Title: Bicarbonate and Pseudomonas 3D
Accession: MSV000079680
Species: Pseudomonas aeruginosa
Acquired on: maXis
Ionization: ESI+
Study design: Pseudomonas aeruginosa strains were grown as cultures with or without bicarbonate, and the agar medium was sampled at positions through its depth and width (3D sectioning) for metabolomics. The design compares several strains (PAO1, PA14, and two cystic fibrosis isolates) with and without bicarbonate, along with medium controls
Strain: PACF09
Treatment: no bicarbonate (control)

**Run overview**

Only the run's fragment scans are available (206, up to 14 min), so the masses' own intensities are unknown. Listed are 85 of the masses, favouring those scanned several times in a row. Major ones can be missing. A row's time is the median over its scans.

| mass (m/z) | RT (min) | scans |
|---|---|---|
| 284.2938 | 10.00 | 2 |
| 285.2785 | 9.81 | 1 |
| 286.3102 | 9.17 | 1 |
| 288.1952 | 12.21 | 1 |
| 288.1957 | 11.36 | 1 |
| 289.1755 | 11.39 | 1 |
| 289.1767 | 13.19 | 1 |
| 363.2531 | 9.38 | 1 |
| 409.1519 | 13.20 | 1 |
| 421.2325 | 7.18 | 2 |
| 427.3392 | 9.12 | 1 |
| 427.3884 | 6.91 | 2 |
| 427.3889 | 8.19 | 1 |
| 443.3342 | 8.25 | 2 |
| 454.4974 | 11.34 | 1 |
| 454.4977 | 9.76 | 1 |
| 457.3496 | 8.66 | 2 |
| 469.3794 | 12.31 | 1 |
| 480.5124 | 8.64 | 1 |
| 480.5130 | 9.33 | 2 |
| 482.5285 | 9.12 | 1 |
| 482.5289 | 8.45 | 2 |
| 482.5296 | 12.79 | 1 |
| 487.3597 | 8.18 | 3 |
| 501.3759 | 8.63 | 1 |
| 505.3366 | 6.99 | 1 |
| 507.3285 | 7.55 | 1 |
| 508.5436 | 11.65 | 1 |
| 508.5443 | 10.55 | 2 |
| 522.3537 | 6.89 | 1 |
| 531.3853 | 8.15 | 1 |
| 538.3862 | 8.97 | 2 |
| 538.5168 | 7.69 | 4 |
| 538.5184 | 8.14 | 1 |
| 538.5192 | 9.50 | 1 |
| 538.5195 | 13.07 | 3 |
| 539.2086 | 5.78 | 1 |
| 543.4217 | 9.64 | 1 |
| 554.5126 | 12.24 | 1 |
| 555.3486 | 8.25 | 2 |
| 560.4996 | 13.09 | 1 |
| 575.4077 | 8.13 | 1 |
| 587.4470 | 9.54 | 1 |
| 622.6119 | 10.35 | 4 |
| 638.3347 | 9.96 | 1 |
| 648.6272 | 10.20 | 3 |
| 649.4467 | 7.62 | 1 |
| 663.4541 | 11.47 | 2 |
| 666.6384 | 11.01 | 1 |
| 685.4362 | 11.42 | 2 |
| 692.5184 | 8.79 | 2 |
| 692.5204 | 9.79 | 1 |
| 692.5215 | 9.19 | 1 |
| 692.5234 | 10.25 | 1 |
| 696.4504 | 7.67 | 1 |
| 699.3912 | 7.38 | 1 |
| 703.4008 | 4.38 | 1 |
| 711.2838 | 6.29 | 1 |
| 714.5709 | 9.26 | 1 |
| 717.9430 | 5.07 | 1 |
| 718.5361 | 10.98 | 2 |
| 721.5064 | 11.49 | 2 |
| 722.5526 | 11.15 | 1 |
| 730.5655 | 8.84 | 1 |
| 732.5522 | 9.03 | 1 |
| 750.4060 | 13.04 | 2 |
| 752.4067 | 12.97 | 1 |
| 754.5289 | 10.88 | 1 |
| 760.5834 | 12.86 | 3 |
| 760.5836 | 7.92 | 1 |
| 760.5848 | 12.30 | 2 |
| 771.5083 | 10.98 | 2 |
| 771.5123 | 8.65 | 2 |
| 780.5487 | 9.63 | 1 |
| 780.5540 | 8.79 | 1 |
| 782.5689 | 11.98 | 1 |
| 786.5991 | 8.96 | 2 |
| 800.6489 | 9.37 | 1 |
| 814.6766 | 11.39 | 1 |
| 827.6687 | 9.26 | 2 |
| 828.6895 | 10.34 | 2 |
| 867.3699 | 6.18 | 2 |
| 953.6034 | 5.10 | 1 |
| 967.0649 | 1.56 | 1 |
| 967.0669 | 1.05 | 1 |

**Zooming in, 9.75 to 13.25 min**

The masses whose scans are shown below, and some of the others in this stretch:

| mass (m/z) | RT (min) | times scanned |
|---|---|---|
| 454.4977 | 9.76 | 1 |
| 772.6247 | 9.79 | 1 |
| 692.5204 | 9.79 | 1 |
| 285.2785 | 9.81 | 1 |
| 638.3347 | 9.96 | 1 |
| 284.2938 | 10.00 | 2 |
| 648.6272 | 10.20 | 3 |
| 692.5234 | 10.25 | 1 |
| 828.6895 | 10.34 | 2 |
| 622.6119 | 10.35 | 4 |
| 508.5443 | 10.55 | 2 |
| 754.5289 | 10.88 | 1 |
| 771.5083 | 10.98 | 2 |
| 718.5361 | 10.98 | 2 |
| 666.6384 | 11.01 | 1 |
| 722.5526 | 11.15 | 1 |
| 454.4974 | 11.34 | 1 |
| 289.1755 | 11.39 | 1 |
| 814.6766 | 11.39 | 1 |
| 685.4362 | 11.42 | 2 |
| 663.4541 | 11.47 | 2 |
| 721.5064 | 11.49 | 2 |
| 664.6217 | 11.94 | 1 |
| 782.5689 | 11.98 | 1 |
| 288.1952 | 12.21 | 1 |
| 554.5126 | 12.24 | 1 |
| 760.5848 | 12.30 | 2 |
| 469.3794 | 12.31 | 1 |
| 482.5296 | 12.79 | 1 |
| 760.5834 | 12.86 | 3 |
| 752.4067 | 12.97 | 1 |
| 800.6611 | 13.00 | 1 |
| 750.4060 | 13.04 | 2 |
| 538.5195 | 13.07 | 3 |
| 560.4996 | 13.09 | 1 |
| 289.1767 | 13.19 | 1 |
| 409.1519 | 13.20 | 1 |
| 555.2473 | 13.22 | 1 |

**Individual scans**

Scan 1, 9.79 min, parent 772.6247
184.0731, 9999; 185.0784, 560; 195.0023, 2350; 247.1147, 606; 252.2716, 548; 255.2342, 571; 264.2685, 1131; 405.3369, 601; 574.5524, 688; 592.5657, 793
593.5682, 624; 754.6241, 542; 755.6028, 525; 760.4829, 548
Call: Level 3: PC O-36:2 | C44H86NO7P | [M+H]+. Sum composition; the individual chains are not resolved.
Peak assignments: 184.0731 = C5H15NO4P+; 264.2685 = C18H34N+; 405.3369 = C26H45O3+; 574.5524 = C38H72NO2+ loss of C6H15O5P; 592.5657 = C38H74NO3+ loss of C6H13O4P; 593.5682 = C42H73O+

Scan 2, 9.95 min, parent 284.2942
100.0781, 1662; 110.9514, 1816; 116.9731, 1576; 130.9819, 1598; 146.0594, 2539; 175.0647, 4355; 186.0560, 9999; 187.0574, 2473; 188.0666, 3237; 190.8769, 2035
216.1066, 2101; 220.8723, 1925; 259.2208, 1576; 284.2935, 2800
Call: Ion formula probably C18H38NO+. Much of the strong signal is not assigned to this ion.

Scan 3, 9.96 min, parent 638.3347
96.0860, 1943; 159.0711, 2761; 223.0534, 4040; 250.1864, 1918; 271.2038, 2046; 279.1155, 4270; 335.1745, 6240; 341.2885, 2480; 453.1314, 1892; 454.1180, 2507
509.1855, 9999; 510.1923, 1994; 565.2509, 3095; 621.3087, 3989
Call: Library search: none. Formula: undetermined. Mass differences fit NH3 to 621.3087.

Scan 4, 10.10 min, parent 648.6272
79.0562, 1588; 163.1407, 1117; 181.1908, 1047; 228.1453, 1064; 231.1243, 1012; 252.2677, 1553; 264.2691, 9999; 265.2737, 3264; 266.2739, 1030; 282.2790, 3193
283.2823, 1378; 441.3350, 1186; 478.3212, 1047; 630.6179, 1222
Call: ceramide; Cer 18:1;O2/24:1; C42H81NO3; [M+H]+.
Peak assignments: 252.2677 = C17H34N+; 264.2691 = C18H34N+; 282.2790 = C18H36NO+; 630.6179 = C42H80NO2+ loss of H2O

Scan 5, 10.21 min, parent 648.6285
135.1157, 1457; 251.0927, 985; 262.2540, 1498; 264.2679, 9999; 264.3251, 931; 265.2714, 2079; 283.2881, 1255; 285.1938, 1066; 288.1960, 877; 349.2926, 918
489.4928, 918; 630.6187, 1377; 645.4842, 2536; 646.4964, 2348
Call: Level 3: Cer 18:1;O2/24:1 | C42H81NO3 | [M+H]+.
Peak assignments: 135.1157 = C10H15+; 262.2540 = C18H32N+; 264.2679 = C18H34N+; 630.6187 = C42H80NO2+ loss of H2O

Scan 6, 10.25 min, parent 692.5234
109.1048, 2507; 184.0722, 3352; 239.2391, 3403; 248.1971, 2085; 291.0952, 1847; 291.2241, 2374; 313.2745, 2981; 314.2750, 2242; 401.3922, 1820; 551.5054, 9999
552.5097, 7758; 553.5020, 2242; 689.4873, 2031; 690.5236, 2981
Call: Ion formula C37H75NO8P+; adduct and structure open. Likely class: Glycerophospholipids.
Peak assignments: 184.0722 = C5H15NO4P+; 313.2745 = C19H37O3+; 551.5054 = C35H67O4+ loss of C2H8NO4P

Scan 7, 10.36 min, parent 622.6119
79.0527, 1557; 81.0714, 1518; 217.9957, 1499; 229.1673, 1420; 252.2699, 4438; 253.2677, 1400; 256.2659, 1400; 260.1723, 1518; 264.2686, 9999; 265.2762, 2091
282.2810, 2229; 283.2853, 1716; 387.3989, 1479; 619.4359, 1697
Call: The fragments point to ceramide: Cer 18:1;O2/22:0, C40H79NO3, [M+H]+.
Peak assignments: 252.2699 = C17H34N+; 264.2686 = C18H34N+

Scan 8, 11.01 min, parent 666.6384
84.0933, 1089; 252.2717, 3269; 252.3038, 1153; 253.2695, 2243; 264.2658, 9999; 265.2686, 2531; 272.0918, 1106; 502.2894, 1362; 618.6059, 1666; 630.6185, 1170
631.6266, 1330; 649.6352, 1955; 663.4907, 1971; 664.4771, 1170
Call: Ion formula probably C42H84NO4+. Much of the strong signal is not assigned to this ion.

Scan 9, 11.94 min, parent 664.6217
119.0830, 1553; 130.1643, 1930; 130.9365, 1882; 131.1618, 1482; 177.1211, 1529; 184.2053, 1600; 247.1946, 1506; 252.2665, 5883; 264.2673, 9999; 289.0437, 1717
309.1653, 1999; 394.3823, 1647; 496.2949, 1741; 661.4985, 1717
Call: Tentatively the lipid Cer 42:2;O3 (C42H81NO4, [M+H]+). Much of the strong signal is not assigned to this ion.

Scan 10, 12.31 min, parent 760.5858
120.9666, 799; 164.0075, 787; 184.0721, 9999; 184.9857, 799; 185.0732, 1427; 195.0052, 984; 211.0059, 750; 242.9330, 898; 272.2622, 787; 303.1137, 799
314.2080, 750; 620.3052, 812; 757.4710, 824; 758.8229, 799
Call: PC 34:1, C42H82NO8P, [M+H]+; phosphatidylcholine by its class-specific fragments.
Peak assignments: 184.0721 = C5H15NO4P+; 184.9857 = C3H6O7P+; 195.0052 = C5H8O6P+; 303.1137 = C17H20O3P+; 314.2080 = C13H33NO5P+

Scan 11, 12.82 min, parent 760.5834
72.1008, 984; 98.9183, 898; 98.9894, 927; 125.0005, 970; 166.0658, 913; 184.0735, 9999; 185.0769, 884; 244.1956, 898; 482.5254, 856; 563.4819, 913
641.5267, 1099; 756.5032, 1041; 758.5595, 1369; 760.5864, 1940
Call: [M+H]+ of PC 34:1, C42H82NO8P (rule-based lipid annotation).
Peak assignments: 125.0005 = C2H6O4P+; 166.0658 = C12H8N+; 184.0735 = C5H15NO4P+; 482.5254 = C32H68NO+; 641.5267 = C38H74O5P+ loss of C4H9NO3; 760.5864 = C42H83NO8P+ precursor

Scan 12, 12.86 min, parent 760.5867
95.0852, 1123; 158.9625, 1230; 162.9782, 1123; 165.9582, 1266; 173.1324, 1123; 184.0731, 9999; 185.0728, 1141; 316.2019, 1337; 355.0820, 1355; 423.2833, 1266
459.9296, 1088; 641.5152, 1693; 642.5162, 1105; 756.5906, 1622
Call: PC 34:1, C42H82NO8P, [M+H]+; phosphatidylcholine by its class-specific fragments.
Peak assignments: 95.0852 = C7H11+; 162.9782 = C4H4O5P+; 173.1324 = C13H17+; 184.0731 = C5H15NO4P+; 316.2019 = C16H31NO3P+; 642.5162 = C37H73NO5P+ loss of C5H10O3

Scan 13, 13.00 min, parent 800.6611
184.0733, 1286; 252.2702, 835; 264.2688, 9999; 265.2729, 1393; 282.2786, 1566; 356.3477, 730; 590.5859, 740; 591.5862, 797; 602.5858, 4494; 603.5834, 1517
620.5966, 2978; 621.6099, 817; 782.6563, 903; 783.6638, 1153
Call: C46H90NO9+; most likely C46H89NO9 as [M+H]+. No structure assigned.
Peak assignments: 252.2702 = C17H34N+; 264.2688 = C18H34N+; 282.2786 = C18H36NO+; 590.5859 = C39H76NO2+; 591.5862 = C43H75+; 602.5858 = C40H76NO2+ loss of C6H14O7; 603.5834 = C44H75+; 620.5966 = C40H78NO3+ loss of C6H12O6

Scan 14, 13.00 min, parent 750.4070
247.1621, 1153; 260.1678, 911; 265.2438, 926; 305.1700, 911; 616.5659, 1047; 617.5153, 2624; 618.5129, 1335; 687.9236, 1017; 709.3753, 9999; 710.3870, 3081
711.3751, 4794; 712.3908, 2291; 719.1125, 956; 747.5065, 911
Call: Ion C42H50F2N9O2+; neutral C42H49F2N9O2, RDBE 22; structure open.
Peak assignments: 260.1678 = C11H20F2N5+; 709.3753 = C40H47F2N8O2+ loss of C2H3N; 710.3870 = C40H48F2N8O2+•

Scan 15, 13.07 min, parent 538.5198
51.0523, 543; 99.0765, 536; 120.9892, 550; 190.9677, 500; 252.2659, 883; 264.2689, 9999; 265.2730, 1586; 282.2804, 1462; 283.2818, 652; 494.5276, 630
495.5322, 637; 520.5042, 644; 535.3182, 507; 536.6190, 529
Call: Lipid: Cer 18:1;O2/16:0 (C34H67NO3, [M+H]+).
Peak assignments: 264.2689 = C18H34N+; 282.2804 = C18H36NO+; 494.5276 = C33H68NO+ loss of CO2; 520.5042 = C34H66NO2+ loss of H2O

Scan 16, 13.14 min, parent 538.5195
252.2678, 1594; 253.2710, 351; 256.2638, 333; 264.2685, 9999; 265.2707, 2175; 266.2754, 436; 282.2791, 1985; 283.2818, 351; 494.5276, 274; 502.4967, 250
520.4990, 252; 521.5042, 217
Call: The fragments point to ceramide: Cer 18:1;O2/16:0, C34H67NO3, [M+H]+.
Peak assignments: 252.2678 = C17H34N+; 264.2685 = C18H34N+; 282.2791 = C18H36NO+

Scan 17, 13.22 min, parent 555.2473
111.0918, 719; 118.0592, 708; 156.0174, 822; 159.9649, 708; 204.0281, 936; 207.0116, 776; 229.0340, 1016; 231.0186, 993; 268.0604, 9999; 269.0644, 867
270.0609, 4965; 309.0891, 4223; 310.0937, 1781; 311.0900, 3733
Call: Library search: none. Formula: undetermined. Low-mass fragments fit 111.0918 C6H11N2+.

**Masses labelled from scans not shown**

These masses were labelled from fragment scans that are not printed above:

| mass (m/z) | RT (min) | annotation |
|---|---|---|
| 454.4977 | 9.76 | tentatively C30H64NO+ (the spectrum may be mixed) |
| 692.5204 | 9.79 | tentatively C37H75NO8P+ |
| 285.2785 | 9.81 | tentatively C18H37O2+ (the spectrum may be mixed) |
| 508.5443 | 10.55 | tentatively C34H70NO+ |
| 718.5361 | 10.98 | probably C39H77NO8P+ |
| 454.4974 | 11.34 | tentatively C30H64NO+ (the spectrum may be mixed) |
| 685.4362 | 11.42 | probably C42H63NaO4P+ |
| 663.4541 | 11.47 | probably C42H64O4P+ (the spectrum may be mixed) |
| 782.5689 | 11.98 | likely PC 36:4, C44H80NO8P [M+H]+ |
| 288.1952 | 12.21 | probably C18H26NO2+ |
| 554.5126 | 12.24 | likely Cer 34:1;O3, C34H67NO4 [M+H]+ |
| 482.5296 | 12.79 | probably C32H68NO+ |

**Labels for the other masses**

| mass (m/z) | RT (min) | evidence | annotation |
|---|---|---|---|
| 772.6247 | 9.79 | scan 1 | PC O-36:2, C44H86NO7P [M+H]+ |
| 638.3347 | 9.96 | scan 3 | unknown |
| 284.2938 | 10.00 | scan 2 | tentatively C18H38NO+ (the spectrum may be mixed) |
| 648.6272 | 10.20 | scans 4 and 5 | Cer 18:1;O2/24:1, C42H81NO3 [M+H]+ |
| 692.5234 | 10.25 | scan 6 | C37H75NO8P+ |
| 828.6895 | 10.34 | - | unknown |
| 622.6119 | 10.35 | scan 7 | Cer 18:1;O2/22:0, C40H79NO3 [M+H]+ |
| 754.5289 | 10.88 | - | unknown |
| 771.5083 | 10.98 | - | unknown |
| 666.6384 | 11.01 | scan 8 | tentatively C42H84NO4+ (the spectrum may be mixed) |
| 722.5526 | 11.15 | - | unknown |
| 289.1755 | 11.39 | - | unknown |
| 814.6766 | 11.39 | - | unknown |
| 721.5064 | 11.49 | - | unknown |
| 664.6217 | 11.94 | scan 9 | tentatively Cer 42:2;O3, C42H81NO4 [M+H]+ (the spectrum may be mixed) |
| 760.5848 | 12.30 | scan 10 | PC 34:1, C42H82NO8P [M+H]+ |
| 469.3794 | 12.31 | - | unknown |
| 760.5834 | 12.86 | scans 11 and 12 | PC 34:1, C42H82NO8P [M+H]+ |
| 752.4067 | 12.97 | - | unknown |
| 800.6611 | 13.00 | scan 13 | probably C46H89NO9 [M+H]+ |
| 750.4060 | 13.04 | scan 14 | C42H50F2N9O2+ |
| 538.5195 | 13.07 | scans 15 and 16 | Cer 18:1;O2/16:0, C34H67NO3 [M+H]+ |
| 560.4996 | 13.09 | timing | probably [M+Na]+ of the molecule that gives 538.5195 (Cer 18:1;O2/16:0) |
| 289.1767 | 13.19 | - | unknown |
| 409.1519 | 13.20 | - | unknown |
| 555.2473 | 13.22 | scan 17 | unknown |

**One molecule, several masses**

- At 13.07 min, 2 masses probably come from one molecule, Cer 18:1;O2/16:0 (C34H67NO3): 538.5195 [M+H]+ and 560.4996 [M+Na]+.